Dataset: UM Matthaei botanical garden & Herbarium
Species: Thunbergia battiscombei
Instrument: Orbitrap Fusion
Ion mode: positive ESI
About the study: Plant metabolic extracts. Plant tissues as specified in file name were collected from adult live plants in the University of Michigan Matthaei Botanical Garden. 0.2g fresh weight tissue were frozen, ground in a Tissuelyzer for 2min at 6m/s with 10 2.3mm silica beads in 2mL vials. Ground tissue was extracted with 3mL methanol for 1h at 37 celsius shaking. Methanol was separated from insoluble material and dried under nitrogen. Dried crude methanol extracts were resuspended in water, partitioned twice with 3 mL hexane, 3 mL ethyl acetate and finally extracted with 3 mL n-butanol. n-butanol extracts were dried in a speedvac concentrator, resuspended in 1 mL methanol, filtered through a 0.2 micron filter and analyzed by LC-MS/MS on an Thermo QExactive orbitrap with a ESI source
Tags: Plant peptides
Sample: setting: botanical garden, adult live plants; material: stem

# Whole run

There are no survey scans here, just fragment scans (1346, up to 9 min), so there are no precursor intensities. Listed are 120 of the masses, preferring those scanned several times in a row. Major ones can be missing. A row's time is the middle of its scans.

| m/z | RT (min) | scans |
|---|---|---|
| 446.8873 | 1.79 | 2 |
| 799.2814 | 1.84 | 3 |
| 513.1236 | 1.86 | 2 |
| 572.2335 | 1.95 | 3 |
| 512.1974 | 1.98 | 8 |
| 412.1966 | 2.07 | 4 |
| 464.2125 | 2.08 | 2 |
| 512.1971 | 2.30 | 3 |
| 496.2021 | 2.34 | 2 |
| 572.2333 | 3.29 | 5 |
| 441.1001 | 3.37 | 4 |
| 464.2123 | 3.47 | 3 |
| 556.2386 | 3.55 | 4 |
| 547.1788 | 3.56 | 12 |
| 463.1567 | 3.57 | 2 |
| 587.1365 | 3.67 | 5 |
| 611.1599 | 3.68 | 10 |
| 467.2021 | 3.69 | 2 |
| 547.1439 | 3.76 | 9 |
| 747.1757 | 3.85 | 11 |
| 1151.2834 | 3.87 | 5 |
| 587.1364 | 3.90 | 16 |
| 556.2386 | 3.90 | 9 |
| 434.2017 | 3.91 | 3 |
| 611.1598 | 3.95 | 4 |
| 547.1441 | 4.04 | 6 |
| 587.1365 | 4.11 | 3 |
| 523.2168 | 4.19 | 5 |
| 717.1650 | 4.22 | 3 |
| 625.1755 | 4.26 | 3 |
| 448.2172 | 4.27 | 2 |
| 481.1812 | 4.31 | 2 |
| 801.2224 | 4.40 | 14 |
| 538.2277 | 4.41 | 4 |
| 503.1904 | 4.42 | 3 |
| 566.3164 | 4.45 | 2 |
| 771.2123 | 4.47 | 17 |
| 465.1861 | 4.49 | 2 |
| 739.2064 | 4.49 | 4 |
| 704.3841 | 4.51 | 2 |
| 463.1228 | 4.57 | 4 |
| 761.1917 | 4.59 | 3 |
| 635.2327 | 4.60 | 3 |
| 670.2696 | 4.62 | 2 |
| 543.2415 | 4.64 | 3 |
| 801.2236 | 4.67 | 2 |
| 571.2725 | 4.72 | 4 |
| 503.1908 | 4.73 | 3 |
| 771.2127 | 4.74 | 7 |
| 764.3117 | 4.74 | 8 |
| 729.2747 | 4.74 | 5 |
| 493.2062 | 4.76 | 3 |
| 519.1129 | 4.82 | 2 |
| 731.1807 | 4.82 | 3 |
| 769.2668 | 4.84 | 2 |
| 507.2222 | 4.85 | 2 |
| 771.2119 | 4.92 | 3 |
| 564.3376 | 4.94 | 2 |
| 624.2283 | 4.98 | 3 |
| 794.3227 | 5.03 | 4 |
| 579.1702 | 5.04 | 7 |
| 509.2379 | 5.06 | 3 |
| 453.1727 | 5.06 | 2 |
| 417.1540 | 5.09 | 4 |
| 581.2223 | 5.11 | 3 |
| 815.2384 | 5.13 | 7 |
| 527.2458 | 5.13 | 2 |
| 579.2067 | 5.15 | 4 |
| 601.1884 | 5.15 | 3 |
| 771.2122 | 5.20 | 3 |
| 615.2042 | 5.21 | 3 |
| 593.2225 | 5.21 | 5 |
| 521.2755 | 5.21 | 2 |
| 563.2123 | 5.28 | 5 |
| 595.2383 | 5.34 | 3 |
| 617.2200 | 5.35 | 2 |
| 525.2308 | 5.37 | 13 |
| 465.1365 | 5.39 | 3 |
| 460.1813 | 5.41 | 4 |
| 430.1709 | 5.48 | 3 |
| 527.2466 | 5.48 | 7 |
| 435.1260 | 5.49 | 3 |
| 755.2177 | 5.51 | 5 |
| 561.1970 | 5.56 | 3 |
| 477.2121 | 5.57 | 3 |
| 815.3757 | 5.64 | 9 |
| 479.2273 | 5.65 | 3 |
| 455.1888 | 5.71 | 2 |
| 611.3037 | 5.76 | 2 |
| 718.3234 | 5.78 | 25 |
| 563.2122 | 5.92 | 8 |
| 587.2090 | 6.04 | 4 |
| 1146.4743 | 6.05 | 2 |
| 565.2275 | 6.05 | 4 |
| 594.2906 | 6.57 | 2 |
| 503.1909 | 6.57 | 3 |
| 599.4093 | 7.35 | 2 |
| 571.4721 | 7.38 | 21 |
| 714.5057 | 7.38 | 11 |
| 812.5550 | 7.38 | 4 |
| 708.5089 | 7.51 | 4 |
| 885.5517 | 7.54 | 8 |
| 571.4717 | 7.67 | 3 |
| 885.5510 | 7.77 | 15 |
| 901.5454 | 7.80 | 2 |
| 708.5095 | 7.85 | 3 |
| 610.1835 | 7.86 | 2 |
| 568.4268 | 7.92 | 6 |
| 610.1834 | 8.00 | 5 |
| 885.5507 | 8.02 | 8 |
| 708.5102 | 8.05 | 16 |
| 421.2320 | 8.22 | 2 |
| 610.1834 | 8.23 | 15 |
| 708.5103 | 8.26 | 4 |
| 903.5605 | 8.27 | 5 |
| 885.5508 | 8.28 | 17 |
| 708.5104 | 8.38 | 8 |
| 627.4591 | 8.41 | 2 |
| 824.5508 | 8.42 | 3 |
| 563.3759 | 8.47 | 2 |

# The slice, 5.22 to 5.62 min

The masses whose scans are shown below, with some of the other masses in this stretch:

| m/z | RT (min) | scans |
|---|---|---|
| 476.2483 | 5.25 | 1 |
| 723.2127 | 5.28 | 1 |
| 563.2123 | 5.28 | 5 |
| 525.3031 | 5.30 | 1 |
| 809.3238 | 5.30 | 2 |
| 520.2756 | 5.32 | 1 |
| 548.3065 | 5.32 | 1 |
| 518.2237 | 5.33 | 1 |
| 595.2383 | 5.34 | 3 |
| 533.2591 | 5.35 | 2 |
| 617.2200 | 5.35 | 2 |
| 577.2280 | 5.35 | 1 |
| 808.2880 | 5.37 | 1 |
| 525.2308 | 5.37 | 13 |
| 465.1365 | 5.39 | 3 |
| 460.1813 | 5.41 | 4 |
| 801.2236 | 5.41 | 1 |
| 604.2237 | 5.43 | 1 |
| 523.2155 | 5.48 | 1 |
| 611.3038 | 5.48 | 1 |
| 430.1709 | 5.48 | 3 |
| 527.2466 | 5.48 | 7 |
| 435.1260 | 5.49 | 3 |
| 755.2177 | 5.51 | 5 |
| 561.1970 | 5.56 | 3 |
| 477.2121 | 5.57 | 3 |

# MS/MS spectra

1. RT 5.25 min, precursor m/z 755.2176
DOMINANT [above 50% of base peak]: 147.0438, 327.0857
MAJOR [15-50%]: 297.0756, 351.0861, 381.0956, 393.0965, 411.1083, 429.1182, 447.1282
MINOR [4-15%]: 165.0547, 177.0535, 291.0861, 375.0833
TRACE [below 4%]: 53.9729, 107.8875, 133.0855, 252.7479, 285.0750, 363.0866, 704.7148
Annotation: C37H39O17+; most likely C37H38O17 as [M+H]+. No structure assigned. Estimated probability 0.99. Class: Flavonoids.
Possible structures for C37H38O17 [M+H]+ (probability): COc1cc2oc(-c3ccc(O)cc3)cc(=O)c2c(O)c1C1OC(CO)C(O)C(O)C1OC1OC(COC(=O)C=Cc2ccc(O)cc2)C(O)C(O)C1O 18%; none of these 82%
Peaks: m/z 447.1282 C22H23O10+; m/z 429.1182 C22H21O9+; m/z 411.1083 C22H19O8+; m/z 393.0965 C22H17O7+; m/z 351.0861 C20H15O6+; m/z 327.0857 C18H15O6+; m/z 297.0756 C17H13O5+; m/z 291.0861 C15H15O6+; m/z 165.0547 C9H9O3+; m/z 147.0438 C9H7O2+

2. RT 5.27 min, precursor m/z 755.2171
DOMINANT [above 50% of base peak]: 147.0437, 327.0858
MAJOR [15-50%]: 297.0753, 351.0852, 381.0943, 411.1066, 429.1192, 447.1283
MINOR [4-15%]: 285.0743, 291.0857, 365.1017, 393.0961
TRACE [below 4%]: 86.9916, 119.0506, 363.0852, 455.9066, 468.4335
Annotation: C37H39O17+; most likely C37H38O17 as [M+H]+. No structure assigned. Estimated probability 0.99. Class: Flavonoids.
Possible structures for C37H38O17 [M+H]+ (probability): COc1cc2oc(-c3ccc(O)cc3)cc(=O)c2c(O)c1C1OC(CO)C(O)C(O)C1OC1OC(COC(=O)C=Cc2ccc(O)cc2)C(O)C(O)C1O 18%; none of these 82%
Peaks: m/z 447.1283 C22H23O10+; m/z 429.1192 C22H21O9+; m/z 393.0961 C22H17O7+; m/z 365.1017 C21H17O6+; m/z 327.0858 C18H15O6+; m/z 297.0753 C17H13O5+; m/z 291.0857 C15H15O6+; m/z 147.0437 C9H7O2+

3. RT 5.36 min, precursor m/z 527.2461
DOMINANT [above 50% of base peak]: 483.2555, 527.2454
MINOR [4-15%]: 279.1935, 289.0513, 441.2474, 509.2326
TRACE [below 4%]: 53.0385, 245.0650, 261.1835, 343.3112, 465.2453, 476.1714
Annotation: C24H40NaO11+; most likely C24H40O11 as [M+Na]+. No structure assigned. Estimated probability 0.76.
Peaks: m/z 527.2454 precursor; m/z 483.2555 C23H40NaO9+; m/z 465.2453 C23H38NaO8+; m/z 441.2474 C21H38NaO8+; m/z 279.1935 C15H28NaO3+; m/z 261.1835 C15H26NaO2+; m/z 245.0650 C10H13O7+

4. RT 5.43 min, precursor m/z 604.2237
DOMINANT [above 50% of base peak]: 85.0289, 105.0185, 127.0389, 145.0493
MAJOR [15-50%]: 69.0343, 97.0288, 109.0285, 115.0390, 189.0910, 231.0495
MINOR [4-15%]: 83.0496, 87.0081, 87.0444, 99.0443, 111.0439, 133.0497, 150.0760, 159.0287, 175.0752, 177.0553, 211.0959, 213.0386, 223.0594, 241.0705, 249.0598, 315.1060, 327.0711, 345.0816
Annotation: C26H38NO15+; most likely C26H34O15 as [M+NH4]+. No structure assigned. Estimated probability 0.94.
Peaks: m/z 345.0816 C14H17O10+; m/z 327.0711 C14H15O9+; m/z 249.0598 C9H13O8+; m/z 241.0705 C11H13O6+; m/z 231.0495 C9H11O7+; m/z 223.0594 C11H11O5+; m/z 211.0959 C11H15O4+; m/z 189.0910 C12H13O2+; m/z 177.0553 C10H9O3+; m/z 175.0752 C11H11O2+; m/z 159.0287 C6H7O5+; m/z 150.0760 C5H12NO4+; m/z 145.0493 C6H9O4+; m/z 133.0497 C5H9O4+; m/z 127.0389 C6H7O3+; m/z 115.0390 C5H7O3+; m/z 111.0439 C6H7O2+; m/z 109.0285 C6H5O2+; m/z 105.0185 C3H5O4+; m/z 99.0443 C5H7O2+; m/z 97.0288 C5H5O2+; m/z 87.0444 C4H7O2+; m/z 87.0081 C3H3O3+; m/z 85.0289 C4H5O2+; m/z 83.0496 C5H7O+; m/z 69.0343 C4H5O+

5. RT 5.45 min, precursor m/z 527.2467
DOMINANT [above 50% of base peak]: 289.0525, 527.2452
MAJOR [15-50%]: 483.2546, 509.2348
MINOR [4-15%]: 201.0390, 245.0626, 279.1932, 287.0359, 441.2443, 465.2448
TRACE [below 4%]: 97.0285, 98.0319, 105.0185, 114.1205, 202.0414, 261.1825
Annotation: Ion formula C24H40NaO11+; adduct and structure open. Estimated probability 0.93.
Peaks: m/z 527.2452 precursor; m/z 509.2348 C24H38NaO10+; m/z 289.0525 C9H14NaO9+; m/z 279.1932 C15H28NaO3+; m/z 261.1825 C15H26NaO2+; m/z 245.0626 C8H14NaO7+; m/z 201.0390 C8H9O6+; m/z 97.0285 C5H5O2+

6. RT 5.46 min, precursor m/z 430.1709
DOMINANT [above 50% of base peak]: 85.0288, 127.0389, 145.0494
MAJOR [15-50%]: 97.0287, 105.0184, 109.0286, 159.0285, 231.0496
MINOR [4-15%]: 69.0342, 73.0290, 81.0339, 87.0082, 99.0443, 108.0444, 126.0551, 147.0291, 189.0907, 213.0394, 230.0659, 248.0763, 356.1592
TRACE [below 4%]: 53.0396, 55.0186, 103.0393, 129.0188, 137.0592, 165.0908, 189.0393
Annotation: Tentatively C=CCc1ccc(OC2OC(COC(=O)CC(=O)O)C(O)C(O)C2O)c(OC)c1 or a related isomer (C19H24O10, [M+NH4]+). Estimated probability 0.50.
Possible structures for C19H24O10 [M+NH4]+ (probability): C=CCc1ccc(OC2OC(COC(=O)CC(=O)O)C(O)C(O)C2O)c(OC)c1 26%; none of these 74%
Peaks: m/z 248.0763 C9H14NO7+; m/z 231.0496 C9H11O7+; m/z 230.0659 C9H12NO6+; m/z 213.0394 C9H9O6+; m/z 189.0907 C12H13O2+; m/z 159.0285 C6H7O5+; m/z 147.0291 C5H7O5+; m/z 145.0494 C6H9O4+; m/z 127.0389 C6H7O3+; m/z 109.0286 C6H5O2+; m/z 105.0184 C3H5O4+; m/z 99.0443 C5H7O2+; m/z 97.0287 C5H5O2+; m/z 87.0082 C3H3O3+; m/z 85.0288 C4H5O2+; m/z 81.0339 C5H5O+; m/z 73.0290 C3H5O2+; m/z 69.0342 C4H5O+

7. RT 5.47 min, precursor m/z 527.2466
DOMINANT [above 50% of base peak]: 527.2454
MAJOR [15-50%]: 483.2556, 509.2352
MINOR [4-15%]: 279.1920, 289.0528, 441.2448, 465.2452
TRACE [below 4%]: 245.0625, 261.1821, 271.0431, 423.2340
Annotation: C24H40NaO11+; most likely C24H40O11 as [M+Na]+. No structure assigned. Estimated probability 0.74.
Peaks: m/z 527.2454 precursor; m/z 509.2352 C24H38NaO10+; m/z 483.2556 C23H40NaO9+; m/z 465.2452 C23H38NaO8+; m/z 289.0528 C9H14NaO9+; m/z 261.1821 C15H26NaO2+; m/z 245.0625 C8H14NaO7+

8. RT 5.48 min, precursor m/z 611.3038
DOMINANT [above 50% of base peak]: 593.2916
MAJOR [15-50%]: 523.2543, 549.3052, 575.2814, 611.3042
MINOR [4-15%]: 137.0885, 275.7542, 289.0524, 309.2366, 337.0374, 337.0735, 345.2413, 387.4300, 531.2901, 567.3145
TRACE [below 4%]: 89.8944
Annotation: C29H48NaO12+; most likely C29H48O12 as [M+Na]+. No structure assigned.

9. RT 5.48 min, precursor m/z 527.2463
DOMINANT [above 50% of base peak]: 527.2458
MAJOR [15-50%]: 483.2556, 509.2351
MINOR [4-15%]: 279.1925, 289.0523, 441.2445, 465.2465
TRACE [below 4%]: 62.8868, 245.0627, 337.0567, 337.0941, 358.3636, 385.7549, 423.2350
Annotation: C24H40NaO11+; most likely C24H40O11 as [M+Na]+. No structure assigned. Estimated probability 0.73.
Peaks: m/z 527.2458 precursor; m/z 509.2351 C24H38NaO10+; m/z 483.2556 C23H40NaO9+; m/z 465.2465 C23H38NaO8+; m/z 423.2350 C21H36NaO7+; m/z 289.0523 C9H14NaO9+; m/z 279.1925 C15H28NaO3+; m/z 245.0627 C8H14NaO7+

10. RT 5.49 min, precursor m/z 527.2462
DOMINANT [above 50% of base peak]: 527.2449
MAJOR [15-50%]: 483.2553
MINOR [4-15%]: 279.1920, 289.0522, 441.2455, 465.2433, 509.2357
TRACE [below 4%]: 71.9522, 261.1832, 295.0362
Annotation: C24H40NaO11+; most likely C24H40O11 as [M+Na]+. No structure assigned.

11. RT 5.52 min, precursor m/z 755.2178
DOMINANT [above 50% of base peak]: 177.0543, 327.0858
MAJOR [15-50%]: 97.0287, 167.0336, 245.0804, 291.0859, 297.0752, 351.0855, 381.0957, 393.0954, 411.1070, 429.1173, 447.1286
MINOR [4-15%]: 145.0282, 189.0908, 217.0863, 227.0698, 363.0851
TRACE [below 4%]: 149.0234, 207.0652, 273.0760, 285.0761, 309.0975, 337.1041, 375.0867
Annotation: C37H39O17+; most likely C37H38O17 as [M+H]+. No structure assigned. Estimated probability 0.99.
Possible structures for C37H38O17 [M+H]+ (probability): COc1cc(C=CC(=O)OCC2(O)COC(OC3C(c4c(OC)cc5oc(-c6ccc(O)cc6)cc(=O)c5c4O)OC(CO)C(O)C3O)C2O)ccc1O (in silico) 21%; none of these 79%
Peaks: m/z 447.1286 C22H23O10+; m/z 429.1173 C22H21O9+; m/z 411.1070 C22H19O8+; m/z 327.0858 C18H15O6+; m/z 297.0752 C17H13O5+; m/z 291.0859 C15H15O6+; m/z 245.0804 C14H13O4+; m/z 227.0698 C14H11O3+; m/z 217.0863 C13H13O3+; m/z 189.0908 C12H13O2+; m/z 177.0543 C10H9O3+; m/z 167.0336 C8H7O4+; m/z 145.0282 C9H5O2+; m/z 97.0287 C5H5O2+

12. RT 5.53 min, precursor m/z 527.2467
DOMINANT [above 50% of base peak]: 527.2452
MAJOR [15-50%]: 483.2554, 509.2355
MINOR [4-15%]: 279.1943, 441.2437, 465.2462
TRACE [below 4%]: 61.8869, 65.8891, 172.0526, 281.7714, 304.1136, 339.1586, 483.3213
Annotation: C24H40NaO11+; most likely C24H40O11 as [M+Na]+. No structure assigned.

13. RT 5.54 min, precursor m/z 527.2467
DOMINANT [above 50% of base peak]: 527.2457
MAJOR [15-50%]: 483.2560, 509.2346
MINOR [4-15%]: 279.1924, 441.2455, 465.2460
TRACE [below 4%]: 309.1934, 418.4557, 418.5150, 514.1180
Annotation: C24H40NaO11+; most likely C24H40O11 as [M+Na]+. No structure assigned. Estimated probability 0.72.
Peaks: m/z 527.2457 precursor; m/z 483.2560 C23H40NaO9+; m/z 465.2460 C23H38NaO8+; m/z 441.2455 C21H38NaO8+; m/z 279.1924 C15H28NaO3+

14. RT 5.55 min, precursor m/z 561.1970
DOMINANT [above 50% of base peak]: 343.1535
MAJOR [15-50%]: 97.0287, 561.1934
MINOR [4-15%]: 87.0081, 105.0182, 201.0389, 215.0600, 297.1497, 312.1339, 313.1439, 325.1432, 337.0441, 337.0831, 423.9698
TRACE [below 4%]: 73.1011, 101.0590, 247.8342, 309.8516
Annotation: Ion formula probably C28H33O12+. This scan alone may not settle the call. Estimated probability 0.69.
Peaks: m/z 561.1934 precursor; m/z 343.1535 C20H23O5+; m/z 325.1432 C20H21O4+; m/z 313.1439 C19H21O4+; m/z 297.1497 C19H21O3+; m/z 201.0389 C8H9O6+; m/z 105.0182 C3H5O4+; m/z 97.0287 C5H5O2+; m/z 87.0081 C3H3O3+

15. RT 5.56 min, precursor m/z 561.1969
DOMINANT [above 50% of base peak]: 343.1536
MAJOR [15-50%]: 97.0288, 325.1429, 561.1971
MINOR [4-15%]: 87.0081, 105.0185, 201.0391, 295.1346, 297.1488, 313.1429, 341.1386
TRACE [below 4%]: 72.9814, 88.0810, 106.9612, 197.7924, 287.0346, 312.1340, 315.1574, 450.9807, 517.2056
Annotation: Ion formula probably C28H33O12+. This scan alone may not settle the call. Estimated probability 0.74.
Peaks: m/z 561.1971 precursor; m/z 343.1536 C20H23O5+; m/z 341.1386 C20H21O5+; m/z 325.1429 C20H21O4+; m/z 313.1429 C19H21O4+; m/z 297.1488 C19H21O3+; m/z 201.0391 C8H9O6+; m/z 105.0185 C3H5O4+; m/z 97.0288 C5H5O2+; m/z 87.0081 C3H3O3+

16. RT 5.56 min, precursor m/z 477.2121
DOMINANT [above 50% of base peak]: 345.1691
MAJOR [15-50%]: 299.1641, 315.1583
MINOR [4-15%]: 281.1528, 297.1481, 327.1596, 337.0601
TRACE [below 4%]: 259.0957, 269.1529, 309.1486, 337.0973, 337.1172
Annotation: Ion formula probably C25H33O9+. Estimated probability 0.74.
Peaks: m/z 345.1691 C20H25O5+; m/z 327.1596 C20H23O4+; m/z 299.1641 C19H23O3+; m/z 297.1481 C19H21O3+

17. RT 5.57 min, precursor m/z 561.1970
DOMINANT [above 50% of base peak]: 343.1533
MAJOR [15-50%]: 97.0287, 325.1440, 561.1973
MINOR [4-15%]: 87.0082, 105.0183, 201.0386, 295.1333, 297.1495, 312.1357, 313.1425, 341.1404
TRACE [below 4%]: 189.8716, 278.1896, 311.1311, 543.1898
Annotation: Ion formula probably C28H33O12+. This scan alone may not settle the call. Estimated probability 0.72.
Peaks: m/z 561.1973 precursor; m/z 343.1533 C20H23O5+; m/z 325.1440 C20H21O4+; m/z 297.1495 C19H21O3+; m/z 295.1333 C19H19O3+; m/z 201.0386 C8H9O6+; m/z 105.0183 C3H5O4+; m/z 97.0287 C5H5O2+; m/z 87.0082 C3H3O3+

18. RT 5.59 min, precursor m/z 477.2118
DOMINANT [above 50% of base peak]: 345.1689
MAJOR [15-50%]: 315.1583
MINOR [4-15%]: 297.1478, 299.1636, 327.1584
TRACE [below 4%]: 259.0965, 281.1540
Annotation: Ion formula probably C25H33O9+.

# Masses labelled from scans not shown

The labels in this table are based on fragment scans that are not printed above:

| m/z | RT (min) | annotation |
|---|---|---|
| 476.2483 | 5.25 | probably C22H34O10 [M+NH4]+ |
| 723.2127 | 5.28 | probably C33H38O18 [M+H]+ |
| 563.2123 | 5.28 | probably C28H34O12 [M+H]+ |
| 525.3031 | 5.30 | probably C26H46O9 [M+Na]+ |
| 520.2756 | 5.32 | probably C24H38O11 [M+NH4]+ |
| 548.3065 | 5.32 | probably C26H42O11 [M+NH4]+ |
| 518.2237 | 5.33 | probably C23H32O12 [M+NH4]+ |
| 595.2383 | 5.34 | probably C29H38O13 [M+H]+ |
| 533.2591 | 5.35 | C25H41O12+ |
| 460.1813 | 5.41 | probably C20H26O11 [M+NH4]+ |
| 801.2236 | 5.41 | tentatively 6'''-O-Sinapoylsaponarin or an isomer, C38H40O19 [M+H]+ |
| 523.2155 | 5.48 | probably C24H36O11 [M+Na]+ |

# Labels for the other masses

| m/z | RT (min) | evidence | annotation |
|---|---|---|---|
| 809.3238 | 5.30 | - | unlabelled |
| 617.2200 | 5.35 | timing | probably [M+Na]+ of the molecule that gives 595.2383 (C29H38O13) |
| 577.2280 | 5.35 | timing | probably [M+H-H2O]+ of the molecule that gives 595.2383 (C29H38O13) |
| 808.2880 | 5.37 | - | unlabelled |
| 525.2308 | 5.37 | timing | probably [M+Na]+ of the molecule that gives 520.2756 (C24H38O11) |
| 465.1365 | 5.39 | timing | probably [M+Na]+ of the molecule that gives 460.1813 (C20H26O11) |
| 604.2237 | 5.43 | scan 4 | probably C26H34O15 [M+NH4]+ |
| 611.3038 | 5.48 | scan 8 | probably C29H48O12 [M+Na]+ |
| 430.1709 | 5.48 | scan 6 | tentatively C=CCc1ccc(OC2OC(COC(=O)CC(=O)O)C(O)C(O)C2O)c(OC)c1 or an isomer, C19H24O10 [M+NH4]+ |
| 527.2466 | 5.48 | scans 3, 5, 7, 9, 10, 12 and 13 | probably C24H40O11 [M+Na]+ |
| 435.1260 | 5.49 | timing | probably [M+Na]+ of the molecule that gives 430.1709 (C19H24O10) |
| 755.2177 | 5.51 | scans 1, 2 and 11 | probably C37H38O17 [M+H]+ |
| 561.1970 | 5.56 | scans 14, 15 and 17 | tentatively C28H33O12+ |
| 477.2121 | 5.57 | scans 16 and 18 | tentatively C25H33O9+ |

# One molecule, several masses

- At 5.32 min, 2 masses probably come from one molecule, C24H38O11: 520.2756 [M+NH4]+ and 525.2308 [M+Na]+.
- At 5.34 min, 3 masses probably come from one molecule, C29H38O13: 595.2383 [M+H]+, 617.2200 [M+Na]+ and 577.2280 [M+H-H2O]+.
- At 5.41 min, 2 masses probably come from one molecule, C20H26O11: 460.1813 [M+NH4]+ and 465.1365 [M+Na]+.
- At 5.48 min, 2 masses probably come from one molecule, tentatively C=CCc1ccc(OC2OC(COC(=O)CC(=O)O)C(O)C(O)C2O)c(OC)c1 or an isomer (C19H24O10): 430.1709 [M+NH4]+ and 435.1260 [M+Na]+.